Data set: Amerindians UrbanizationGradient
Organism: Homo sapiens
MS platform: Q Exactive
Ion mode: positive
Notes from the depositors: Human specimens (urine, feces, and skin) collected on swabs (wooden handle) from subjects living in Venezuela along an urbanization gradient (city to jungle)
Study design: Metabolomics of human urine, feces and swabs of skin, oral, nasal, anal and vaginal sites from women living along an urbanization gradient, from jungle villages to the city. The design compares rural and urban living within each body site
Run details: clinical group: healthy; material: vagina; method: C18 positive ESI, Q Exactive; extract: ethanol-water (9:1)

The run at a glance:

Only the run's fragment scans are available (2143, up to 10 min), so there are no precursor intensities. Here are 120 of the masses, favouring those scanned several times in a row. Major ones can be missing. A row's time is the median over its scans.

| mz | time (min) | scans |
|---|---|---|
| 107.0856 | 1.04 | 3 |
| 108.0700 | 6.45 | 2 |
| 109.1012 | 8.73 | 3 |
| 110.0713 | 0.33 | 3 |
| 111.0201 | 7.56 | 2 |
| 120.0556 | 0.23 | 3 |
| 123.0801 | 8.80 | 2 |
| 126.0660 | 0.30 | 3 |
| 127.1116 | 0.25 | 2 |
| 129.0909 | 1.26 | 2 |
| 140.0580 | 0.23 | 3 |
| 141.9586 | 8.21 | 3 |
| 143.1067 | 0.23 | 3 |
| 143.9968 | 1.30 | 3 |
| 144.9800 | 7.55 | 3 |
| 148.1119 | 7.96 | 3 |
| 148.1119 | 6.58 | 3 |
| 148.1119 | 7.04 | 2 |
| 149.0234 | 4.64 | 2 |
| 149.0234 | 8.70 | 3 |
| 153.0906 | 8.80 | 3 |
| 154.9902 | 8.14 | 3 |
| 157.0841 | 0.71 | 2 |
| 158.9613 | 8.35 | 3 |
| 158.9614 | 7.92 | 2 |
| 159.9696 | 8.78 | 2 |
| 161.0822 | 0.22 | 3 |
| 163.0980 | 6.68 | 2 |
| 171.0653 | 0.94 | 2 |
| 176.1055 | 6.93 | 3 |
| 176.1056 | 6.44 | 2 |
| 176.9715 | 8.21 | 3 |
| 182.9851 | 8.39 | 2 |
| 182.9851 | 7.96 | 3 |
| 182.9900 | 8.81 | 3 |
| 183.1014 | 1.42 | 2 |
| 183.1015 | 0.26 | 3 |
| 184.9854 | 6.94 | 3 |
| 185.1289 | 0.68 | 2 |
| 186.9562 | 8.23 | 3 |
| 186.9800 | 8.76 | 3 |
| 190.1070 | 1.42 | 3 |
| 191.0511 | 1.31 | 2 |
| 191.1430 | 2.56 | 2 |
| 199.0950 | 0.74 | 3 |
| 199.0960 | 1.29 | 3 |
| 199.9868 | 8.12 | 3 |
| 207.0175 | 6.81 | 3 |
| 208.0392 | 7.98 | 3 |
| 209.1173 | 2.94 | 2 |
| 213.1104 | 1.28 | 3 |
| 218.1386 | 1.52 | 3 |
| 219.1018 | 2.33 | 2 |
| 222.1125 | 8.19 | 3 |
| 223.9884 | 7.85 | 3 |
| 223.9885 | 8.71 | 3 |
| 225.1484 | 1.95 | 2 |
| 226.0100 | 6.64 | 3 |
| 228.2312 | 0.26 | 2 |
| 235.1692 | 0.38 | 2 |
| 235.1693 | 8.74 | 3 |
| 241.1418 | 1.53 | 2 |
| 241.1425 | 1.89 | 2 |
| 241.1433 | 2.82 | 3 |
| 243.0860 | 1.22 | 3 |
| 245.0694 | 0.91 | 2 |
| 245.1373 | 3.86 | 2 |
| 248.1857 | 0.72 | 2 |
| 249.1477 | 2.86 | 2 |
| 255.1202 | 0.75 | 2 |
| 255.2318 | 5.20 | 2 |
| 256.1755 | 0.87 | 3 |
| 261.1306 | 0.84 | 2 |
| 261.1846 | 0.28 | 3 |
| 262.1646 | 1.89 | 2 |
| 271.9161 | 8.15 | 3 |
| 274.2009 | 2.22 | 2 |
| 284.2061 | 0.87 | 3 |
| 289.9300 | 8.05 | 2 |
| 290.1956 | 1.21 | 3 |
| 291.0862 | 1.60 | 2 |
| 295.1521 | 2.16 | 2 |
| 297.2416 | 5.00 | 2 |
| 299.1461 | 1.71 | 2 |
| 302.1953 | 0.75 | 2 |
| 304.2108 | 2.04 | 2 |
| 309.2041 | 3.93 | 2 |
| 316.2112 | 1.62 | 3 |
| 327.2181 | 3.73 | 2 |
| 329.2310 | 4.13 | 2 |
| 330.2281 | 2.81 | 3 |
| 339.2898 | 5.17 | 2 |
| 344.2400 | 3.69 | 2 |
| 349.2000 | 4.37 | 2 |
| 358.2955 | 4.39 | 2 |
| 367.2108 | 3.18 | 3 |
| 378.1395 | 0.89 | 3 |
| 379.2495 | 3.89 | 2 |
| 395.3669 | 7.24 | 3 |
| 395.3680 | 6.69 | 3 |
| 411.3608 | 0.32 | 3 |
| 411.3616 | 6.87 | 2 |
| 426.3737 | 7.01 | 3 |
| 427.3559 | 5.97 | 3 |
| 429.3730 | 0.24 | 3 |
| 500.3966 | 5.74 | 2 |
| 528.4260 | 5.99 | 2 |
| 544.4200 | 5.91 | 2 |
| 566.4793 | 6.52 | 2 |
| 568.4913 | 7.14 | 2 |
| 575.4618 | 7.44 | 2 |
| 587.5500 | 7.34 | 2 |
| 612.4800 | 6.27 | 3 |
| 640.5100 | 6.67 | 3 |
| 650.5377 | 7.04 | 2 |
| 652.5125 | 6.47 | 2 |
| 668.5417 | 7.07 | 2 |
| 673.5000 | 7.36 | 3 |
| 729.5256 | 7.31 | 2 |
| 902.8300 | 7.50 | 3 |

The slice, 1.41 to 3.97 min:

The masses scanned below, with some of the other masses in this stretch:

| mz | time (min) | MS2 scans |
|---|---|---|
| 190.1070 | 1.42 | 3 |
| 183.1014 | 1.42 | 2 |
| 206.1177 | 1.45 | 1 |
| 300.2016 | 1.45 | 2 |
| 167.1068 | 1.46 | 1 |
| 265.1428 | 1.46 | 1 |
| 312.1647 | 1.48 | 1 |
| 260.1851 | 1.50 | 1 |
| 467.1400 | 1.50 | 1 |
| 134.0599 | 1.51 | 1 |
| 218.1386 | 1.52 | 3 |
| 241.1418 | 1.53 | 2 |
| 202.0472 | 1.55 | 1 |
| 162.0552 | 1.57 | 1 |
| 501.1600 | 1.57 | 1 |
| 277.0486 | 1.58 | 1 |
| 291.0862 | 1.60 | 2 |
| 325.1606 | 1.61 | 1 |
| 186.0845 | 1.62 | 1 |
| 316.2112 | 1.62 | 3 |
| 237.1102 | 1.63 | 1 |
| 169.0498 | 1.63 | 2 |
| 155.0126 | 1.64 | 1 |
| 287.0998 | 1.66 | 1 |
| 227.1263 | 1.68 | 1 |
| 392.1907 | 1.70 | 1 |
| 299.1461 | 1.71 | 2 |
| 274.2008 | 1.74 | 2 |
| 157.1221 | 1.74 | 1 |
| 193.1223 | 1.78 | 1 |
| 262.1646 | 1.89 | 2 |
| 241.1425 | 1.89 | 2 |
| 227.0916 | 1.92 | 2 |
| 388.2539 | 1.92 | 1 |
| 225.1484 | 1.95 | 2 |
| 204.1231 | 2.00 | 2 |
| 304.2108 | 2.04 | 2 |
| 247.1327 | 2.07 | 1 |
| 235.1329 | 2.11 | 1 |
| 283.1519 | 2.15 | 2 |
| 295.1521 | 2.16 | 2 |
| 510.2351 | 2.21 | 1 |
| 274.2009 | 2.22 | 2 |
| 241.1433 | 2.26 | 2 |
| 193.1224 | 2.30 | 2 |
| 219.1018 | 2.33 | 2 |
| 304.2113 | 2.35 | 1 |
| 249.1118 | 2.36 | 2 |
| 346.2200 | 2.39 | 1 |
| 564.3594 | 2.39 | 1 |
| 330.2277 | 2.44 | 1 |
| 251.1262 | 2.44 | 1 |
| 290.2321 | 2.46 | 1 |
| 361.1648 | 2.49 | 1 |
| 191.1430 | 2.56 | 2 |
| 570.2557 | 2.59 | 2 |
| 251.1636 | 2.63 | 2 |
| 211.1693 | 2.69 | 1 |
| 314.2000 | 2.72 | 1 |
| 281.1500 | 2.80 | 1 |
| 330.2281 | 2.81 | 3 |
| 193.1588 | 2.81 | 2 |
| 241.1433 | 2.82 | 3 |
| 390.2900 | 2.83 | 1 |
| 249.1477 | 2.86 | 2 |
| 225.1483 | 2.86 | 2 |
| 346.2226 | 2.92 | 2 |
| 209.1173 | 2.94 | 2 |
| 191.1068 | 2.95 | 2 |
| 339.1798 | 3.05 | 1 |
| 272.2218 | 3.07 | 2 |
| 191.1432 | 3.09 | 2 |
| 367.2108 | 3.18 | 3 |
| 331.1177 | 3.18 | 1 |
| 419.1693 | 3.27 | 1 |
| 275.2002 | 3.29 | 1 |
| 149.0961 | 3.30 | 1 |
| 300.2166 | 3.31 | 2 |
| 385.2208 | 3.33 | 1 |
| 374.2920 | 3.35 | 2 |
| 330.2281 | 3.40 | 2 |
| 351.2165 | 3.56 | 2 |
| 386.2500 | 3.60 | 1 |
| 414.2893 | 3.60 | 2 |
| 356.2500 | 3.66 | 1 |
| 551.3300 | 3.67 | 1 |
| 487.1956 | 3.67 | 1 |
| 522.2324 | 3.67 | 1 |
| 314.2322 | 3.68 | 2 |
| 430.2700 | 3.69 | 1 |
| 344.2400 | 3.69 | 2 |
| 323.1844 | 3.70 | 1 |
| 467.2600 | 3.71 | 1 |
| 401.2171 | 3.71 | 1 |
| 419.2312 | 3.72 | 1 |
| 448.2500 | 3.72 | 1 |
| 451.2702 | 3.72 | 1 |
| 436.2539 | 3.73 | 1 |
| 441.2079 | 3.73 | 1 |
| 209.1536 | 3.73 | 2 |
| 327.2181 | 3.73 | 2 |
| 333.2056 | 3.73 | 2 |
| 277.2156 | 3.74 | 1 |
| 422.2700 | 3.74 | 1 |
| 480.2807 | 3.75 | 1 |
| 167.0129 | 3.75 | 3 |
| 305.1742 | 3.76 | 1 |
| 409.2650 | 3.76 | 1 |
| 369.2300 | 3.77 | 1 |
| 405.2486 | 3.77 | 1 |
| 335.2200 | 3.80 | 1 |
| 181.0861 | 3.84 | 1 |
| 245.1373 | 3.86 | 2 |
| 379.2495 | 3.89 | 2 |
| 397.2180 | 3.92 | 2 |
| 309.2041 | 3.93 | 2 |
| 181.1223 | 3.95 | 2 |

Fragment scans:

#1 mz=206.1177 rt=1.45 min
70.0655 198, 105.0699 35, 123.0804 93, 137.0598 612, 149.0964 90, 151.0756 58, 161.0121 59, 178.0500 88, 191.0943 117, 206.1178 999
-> Best ion formula, uncertain: C12H16NO2+. Estimated probability 0.81.

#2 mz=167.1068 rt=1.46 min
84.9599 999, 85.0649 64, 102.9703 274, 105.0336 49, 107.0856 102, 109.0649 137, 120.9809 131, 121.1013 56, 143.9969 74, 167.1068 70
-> Precursor loses C2H4O2 to 107.0856. Assigned product ions: 109.0649 C7H9O+, 107.0856 C8H11+, 85.0649 C5H9O+. Likely formula C10H14O2 ([M+H]+, ion C10H15O2+). Some main peaks are unassigned, so the spectrum may be mixed.

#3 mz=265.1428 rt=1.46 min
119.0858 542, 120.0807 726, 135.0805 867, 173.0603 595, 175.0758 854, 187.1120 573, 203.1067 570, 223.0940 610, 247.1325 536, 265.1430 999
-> Precursor loses H2O to 247.1325, C6H10O4 to 119.0858. By mass alone: 120.0807 C8H10N+, 119.0858 C9H11+.

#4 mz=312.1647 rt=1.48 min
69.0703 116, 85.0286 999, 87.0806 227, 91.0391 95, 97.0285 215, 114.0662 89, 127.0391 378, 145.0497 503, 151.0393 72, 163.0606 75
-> Fragment formulas: 145.0497 C6H9O4+, 127.0391 C6H7O3+, 85.0286 C4H5O2+. Likely formula C12H22O8 ([M+NH4]+, ion C12H26NO8+). Estimated probability 0.98.

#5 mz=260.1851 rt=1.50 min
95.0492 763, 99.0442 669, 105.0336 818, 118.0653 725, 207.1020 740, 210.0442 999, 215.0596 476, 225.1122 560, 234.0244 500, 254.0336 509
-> The ion is C13H26NO4+. A better scan would help confirm this. Estimated probability 0.97.

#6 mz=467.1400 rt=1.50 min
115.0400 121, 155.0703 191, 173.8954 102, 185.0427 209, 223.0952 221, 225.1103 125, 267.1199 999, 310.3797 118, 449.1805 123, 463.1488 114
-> By mass alone: 115.0400 C5H7O3+. Formula candidates: C19H23N4O10+, score 0.14.

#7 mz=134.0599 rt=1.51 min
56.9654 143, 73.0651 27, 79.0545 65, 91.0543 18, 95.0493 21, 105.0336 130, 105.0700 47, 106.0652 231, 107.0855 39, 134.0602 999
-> The ion is C8H8NO+. Estimated probability 0.99.

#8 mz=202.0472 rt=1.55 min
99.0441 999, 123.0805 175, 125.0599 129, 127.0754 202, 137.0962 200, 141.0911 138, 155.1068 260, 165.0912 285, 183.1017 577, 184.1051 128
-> The ion is C9H9NNaO3+. Another ion of the same compound would help confirm this. Some main peaks are unassigned, so the spectrum may be mixed.

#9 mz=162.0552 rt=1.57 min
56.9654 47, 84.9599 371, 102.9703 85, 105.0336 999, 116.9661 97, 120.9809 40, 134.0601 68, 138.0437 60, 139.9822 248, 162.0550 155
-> Best ion formula, uncertain: C9H8NO2+. Estimated probability 0.90.

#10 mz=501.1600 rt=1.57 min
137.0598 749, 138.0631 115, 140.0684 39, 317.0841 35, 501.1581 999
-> Assigned product ions: 317.0841 C11H18NaO9+, 137.0598 C8H9O2+. [M+Na]+ of C20H30O13; a weak lead is Kelampayoside A, COc1cc(OC2OC(COC3OCC(O)(CO)C3O)C(O)C(O)C2O)cc(OC)c1OC or something close to it. Estimated probability 0.61.
Chance of each structure for C20H30O13 [M+Na]+:
- Kelampayoside A, COc1cc(OC2OC(COC3OCC(O)(CO)C3O)C(O)C(O)C2O)cc(OC)c1OC: 10%
- COc1cc(OC2OC(COC3OCC(O)C(O)C3O)C(O)C(O)C2O)cc(OC)c1OC: 5%
- something else: 85%

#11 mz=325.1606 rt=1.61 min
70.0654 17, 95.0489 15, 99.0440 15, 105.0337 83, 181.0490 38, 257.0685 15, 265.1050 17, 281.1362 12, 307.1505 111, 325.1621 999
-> Precursor loses H2O to 307.1505. By mass alone: 70.0654 C4H8N+.

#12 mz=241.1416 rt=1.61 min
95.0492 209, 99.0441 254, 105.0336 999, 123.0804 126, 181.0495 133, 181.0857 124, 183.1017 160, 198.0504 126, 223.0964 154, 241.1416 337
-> Best ion formula, uncertain: C13H21O4+. A better scan would help confirm this. Estimated probability 0.83.
Chance of each structure for C13H20O4 [M+H]+:
- tridecane-2,5,8,11-tetrone, CCC(=O)CCC(=O)CCC(=O)CCC(C)=O: 7%
- tridecane-2,5,8,12-tetrone, CC(=O)CCCC(=O)CCC(=O)CCC(C)=O: 4%
- tridecane-2,5,9,12-tetrone, CC(=O)CCC(=O)CCCC(=O)CCC(C)=O: 4%
- something else: 85%

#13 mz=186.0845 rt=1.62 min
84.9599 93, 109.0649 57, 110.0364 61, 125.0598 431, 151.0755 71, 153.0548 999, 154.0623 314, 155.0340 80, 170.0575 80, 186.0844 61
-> [M+H]+ of C9H12O4; probably 3,4,5-Trimethoxyphenol, COc1cc(O)cc(OC)c1OC or a near isomer. Estimated probability 0.73. Class: Phenols. What was isolated is the M+1 isotope of that ion.

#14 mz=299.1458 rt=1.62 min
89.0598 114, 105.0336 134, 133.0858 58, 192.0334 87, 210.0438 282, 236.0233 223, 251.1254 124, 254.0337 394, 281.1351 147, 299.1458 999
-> Precursor loses H2O to 281.1351. The ion is C13H24NaO6+. A better scan would help confirm this.

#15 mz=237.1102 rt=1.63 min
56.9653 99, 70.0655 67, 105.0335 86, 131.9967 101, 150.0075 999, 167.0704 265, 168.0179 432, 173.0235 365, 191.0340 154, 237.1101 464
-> The ion is C11H18NaO4+. Another ion of the same compound would help confirm this. Some main peaks are unassigned, so the spectrum may be mixed.

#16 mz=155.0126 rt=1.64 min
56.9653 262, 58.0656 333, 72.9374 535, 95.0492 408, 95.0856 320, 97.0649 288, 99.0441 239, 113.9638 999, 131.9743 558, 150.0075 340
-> No annotation.

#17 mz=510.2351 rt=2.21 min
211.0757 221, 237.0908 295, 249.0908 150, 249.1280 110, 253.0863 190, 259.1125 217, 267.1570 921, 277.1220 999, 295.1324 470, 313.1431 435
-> Assigned product ions: 313.1431 C19H21O4+, 277.1220 C19H17O2+, 237.0908 C16H13O2+. Likely formula C25H32O10 ([M+NH4]+, ion C25H36NO10+). Estimated probability 0.99.

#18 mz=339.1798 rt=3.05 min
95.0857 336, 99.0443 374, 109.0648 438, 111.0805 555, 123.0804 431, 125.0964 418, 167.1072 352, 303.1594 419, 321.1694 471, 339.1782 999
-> The ion is C18H27O6+. Estimated probability 0.96.

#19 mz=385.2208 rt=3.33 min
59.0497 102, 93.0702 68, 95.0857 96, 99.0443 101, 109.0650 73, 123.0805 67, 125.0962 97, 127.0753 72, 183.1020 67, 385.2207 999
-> The ion is C20H33O7+. Another ion of the same compound would help confirm this. Estimated probability 0.94.

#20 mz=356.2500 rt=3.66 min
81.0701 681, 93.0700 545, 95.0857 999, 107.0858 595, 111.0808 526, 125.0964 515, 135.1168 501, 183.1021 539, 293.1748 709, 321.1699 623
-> By mass alone: 111.0808 C7H11O+, 107.0858 C8H11+, 95.0857 C7H11+, 93.0700 C7H9+, 81.0701 C6H9+.

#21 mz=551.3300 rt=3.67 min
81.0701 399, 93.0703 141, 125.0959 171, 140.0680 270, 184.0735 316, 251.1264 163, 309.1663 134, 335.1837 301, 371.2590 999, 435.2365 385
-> By mass alone: 93.0703 C7H9+, 81.0701 C6H9+. Formula candidates: C27H48N2NaO8+, score 0.17.

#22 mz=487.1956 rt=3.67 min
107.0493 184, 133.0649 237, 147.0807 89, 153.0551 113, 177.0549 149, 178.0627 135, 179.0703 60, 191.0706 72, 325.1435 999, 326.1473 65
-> Precursor loses C6H10O5 to 325.1435. By mass alone: 153.0551 C8H9O3+. Formula candidates: C26H31O9+, score 0.49. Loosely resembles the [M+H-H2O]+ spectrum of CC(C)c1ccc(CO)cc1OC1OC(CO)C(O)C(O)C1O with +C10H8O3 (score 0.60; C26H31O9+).

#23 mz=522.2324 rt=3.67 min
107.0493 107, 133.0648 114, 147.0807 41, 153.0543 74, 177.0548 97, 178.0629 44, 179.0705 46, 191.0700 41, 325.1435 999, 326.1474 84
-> Likely formula C26H32O10 ([M+NH4]+, ion C26H36NO10+). Estimated probability 0.90.
Chance of each structure for C26H32O10 [M+NH4]+:
- Myricatomentoside I, COc1c2ccc(c1OC1OC(CO)C(O)C(O)C1O)CCCCC(=O)CCc1ccc(O)c(c1)O2: 15%
- COc1cc2ccc1Oc1cc(ccc1O)CCC(OC1OC(CO)C(O)C(O)C1O)CC(=O)CC2: 6%
- something else: 79%

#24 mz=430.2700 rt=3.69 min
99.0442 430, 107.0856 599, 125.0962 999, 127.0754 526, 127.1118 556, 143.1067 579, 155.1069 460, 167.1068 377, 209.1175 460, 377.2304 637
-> Best ion formula, uncertain: C24H36N3O4+. A better scan would help confirm this. Estimated probability 0.89.

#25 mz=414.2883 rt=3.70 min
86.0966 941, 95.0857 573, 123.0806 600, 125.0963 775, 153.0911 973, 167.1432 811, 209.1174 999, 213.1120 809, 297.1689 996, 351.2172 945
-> By mass alone: 95.0857 C7H11+, 86.0966 C5H12N+.

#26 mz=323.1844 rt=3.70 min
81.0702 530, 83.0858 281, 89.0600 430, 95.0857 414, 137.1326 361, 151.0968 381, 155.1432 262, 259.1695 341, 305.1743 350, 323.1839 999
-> Precursor loses H2O to 305.1743, CH2O2 + H2O to 259.1695. The ion is C18H27O5+. A better scan would help confirm this. Estimated probability 0.96.

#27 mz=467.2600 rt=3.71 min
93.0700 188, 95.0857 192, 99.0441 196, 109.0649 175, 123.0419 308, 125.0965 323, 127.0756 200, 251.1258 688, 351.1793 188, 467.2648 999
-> By mass alone: 95.0857 C7H11+, 93.0700 C7H9+.

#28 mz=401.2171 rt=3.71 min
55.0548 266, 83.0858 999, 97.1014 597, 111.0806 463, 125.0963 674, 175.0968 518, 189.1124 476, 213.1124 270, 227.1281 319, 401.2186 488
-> Best ion formula, uncertain: C20H33O8+. Estimated probability 0.70.

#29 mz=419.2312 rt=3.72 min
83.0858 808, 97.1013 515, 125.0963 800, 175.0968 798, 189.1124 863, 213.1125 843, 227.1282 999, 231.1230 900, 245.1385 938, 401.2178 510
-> By mass alone: 97.1013 C7H13+, 83.0858 C6H11+. Formula candidates: C21H31N4O5+, score 0.09.

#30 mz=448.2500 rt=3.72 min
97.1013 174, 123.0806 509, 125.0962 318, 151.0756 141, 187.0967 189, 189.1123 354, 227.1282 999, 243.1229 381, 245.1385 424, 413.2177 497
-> By mass alone: 97.1013 C7H13+.

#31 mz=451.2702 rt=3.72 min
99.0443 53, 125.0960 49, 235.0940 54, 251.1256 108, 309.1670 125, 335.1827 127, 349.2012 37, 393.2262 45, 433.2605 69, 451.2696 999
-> Precursor loses H2O to 433.2605. By mass alone: 99.0443 C5H7O2+.

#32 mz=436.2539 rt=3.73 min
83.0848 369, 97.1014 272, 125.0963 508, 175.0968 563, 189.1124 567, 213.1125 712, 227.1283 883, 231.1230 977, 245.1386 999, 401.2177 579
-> Precursor loses H2O + NH3 to 401.2177. Fragment formulas: 245.1386 C12H21O5+, 231.1230 C11H19O5+, 227.1283 C12H19O4+, 213.1125 C11H17O4+. Best ion formula, uncertain: C20H38NO9+.

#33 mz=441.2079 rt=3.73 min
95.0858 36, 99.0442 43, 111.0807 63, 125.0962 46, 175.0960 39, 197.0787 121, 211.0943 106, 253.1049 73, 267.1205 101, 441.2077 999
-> Best ion formula, uncertain: C20H34NaO9+.

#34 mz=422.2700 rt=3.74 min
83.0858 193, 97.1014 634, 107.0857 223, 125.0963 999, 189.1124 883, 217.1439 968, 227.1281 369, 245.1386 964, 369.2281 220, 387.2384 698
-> By mass alone: 107.0857 C8H11+, 97.1014 C7H13+, 83.0858 C6H11+.

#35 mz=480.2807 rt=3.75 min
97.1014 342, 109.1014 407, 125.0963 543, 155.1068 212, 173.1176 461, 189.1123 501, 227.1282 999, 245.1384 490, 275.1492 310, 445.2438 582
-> Precursor loses H2O + NH3 to 445.2438. Best ion formula, uncertain: C22H42NO10+.

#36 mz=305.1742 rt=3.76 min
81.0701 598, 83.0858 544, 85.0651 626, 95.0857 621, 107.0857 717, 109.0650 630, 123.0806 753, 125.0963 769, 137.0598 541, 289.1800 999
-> Fragment formulas: 109.0650 C7H9O+, 107.0857 C8H11+. Best ion formula, uncertain: C18H25O4+. Estimated probability 0.74.

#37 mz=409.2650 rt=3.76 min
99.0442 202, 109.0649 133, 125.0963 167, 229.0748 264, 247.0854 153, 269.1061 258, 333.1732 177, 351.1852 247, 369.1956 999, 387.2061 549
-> Not annotated.

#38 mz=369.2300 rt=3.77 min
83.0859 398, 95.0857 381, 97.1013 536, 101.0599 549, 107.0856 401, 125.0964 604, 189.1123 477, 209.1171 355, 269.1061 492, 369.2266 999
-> Assigned product ions: 189.1123 C9H17O4+, 107.0856 C8H11+, 101.0599 C5H9O2+, 97.1013 C7H13+. Best ion formula, uncertain: C20H33O6+. Estimated probability 0.76.

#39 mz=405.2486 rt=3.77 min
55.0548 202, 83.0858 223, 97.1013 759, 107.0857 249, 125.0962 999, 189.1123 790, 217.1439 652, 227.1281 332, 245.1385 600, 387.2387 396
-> Precursor loses H2O to 387.2387. Best ion formula, uncertain: C20H37O8+.

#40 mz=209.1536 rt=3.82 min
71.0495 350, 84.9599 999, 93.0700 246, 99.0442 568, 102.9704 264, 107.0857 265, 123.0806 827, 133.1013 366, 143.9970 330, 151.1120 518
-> Likely formula C13H20O2 ([M+H]+, ion C13H21O2+). Estimated probability 0.76.
Chance of each structure for C13H20O2 [M+H]+:
- CC(=O)C=CC12OC1(C)CCCC2(C)C: 11%
- 3,5,5-trimethyl-4-(3-oxobutyl)cyclohex-2-en-1-one, CC(=O)CCC1C(C)=CC(=O)CC1(C)C: 9%
- something else: 80%

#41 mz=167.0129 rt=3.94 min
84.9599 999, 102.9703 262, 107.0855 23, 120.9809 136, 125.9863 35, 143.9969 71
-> Reads as calcium adduct ion (CaC5H7N2O2+). Estimated probability 0.89.

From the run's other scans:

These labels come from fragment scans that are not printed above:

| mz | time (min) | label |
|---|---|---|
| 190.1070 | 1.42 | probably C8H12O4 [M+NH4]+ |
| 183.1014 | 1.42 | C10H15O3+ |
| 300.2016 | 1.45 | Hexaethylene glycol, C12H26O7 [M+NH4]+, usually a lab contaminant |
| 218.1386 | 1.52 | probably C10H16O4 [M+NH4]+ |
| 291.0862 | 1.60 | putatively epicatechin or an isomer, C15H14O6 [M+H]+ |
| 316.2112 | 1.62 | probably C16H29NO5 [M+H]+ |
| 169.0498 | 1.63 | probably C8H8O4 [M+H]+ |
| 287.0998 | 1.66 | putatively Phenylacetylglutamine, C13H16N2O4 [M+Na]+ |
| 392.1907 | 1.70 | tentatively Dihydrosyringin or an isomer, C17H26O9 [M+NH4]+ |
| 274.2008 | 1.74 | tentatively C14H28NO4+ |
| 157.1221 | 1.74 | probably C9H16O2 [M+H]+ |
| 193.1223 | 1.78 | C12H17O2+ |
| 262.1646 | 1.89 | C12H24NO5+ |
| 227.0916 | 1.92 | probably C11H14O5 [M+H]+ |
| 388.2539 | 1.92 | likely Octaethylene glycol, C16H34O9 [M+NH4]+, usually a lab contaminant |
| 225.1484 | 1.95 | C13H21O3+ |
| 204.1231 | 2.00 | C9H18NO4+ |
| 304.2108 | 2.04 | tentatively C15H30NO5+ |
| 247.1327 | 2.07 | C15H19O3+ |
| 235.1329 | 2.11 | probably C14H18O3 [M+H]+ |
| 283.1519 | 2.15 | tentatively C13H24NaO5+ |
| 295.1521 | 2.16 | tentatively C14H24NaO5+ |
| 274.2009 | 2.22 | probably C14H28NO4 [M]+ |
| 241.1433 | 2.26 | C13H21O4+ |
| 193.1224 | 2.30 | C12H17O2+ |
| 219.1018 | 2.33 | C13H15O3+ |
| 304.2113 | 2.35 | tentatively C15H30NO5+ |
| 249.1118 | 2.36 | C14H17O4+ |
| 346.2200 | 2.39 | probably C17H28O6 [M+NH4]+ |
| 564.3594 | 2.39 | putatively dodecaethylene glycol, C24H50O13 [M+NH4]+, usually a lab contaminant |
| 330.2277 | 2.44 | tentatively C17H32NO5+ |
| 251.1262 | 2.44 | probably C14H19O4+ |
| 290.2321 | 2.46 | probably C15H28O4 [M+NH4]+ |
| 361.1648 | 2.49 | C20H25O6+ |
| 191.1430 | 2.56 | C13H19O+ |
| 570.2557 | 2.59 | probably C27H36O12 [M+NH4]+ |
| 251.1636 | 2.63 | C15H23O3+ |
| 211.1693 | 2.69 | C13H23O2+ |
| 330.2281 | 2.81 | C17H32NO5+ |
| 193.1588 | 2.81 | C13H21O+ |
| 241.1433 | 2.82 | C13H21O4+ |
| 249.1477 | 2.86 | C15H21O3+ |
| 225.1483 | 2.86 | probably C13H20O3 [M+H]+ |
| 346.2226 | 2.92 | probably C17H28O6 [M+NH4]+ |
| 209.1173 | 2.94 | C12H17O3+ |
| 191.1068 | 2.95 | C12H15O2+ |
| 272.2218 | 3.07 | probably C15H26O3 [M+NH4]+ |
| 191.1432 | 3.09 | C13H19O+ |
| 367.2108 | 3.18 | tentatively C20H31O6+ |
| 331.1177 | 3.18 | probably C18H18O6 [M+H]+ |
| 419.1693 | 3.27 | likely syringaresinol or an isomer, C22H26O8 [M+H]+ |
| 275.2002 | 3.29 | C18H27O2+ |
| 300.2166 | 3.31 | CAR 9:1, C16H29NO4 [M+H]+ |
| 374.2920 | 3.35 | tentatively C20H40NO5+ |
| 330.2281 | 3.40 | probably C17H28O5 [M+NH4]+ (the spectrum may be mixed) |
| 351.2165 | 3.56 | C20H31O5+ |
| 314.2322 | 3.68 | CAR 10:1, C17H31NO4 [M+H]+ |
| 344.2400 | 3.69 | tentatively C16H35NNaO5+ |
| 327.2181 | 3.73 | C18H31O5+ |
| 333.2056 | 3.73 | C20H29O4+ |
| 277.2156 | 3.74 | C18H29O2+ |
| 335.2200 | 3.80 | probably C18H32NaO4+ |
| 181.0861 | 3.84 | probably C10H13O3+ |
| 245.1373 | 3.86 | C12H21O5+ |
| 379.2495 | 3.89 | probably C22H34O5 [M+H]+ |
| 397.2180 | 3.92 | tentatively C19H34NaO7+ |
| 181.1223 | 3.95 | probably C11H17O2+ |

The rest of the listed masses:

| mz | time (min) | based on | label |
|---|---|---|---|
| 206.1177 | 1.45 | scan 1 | tentatively C12H16NO2+ |
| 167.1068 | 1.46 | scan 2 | probably C10H14O2 [M+H]+ (the spectrum may be mixed) |
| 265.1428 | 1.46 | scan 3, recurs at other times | no label (perhaps background, or a peak's tail) |
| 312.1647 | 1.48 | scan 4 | probably C12H22O8 [M+NH4]+ |
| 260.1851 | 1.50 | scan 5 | probably C13H26NO4+ |
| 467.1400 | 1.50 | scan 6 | no label |
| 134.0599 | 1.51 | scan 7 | C8H8NO+ |
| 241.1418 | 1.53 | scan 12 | tentatively C13H21O4+ |
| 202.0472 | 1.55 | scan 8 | probably C9H9NNaO3+ (the spectrum may be mixed) |
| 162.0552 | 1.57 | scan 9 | tentatively C9H8NO2+ |
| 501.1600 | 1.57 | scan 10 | tentatively Kelampayoside A or an isomer, C20H30O13 [M+Na]+ |
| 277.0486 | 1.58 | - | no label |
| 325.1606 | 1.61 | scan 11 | no label |
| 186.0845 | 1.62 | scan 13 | perhaps an isotope peak of C9H13O4+ |
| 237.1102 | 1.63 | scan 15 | probably C11H18NaO4+ (the spectrum may be mixed) |
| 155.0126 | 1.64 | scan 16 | no label |
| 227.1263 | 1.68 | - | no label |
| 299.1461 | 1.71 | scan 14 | probably C13H24NaO6+ |
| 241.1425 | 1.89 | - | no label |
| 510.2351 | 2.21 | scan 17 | probably C25H32O10 [M+NH4]+ |
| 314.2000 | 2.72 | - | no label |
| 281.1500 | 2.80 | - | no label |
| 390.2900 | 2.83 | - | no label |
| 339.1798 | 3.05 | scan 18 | C18H27O6+ |
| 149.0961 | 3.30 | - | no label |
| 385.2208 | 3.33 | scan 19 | probably C20H33O7+ |
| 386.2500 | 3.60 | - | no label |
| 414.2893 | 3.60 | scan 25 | no label |
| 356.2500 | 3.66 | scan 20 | no label |
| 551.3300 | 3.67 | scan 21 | no label |
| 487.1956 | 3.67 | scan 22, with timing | probably [M+H-H2O]+ of the molecule that gives 522.2324 (C26H32O10) |
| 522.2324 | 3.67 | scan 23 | probably C26H32O10 [M+NH4]+ |
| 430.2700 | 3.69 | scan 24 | tentatively C24H36N3O4+ |
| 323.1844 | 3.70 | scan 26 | probably C18H27O5+ |
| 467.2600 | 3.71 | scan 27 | no label |
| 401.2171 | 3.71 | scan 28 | tentatively C20H33O8+ |
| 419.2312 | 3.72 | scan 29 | no label |
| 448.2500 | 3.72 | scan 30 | no label |
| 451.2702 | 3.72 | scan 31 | no label |
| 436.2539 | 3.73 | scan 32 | tentatively C20H38NO9+ |
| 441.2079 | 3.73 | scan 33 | tentatively C20H34NaO9+ |
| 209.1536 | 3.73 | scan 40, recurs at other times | probably C13H20O2 [M+H]+ (perhaps background, or a peak's tail) |
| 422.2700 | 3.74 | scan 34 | no label |
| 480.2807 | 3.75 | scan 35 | tentatively C22H42NO10+ |
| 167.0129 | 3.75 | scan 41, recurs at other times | probably a calcium adduct ion (perhaps background, or a peak's tail) |
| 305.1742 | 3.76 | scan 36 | tentatively C18H25O4+ |
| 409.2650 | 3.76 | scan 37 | no label |
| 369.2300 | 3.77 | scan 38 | tentatively C20H33O6+ |
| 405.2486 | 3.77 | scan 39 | tentatively C20H37O8+ |
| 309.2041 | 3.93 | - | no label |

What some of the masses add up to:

- At 3.67 min, 2 masses probably come from one molecule, C26H32O10: 522.2324 [M+NH4]+ and 487.1956 [M+H-H2O]+.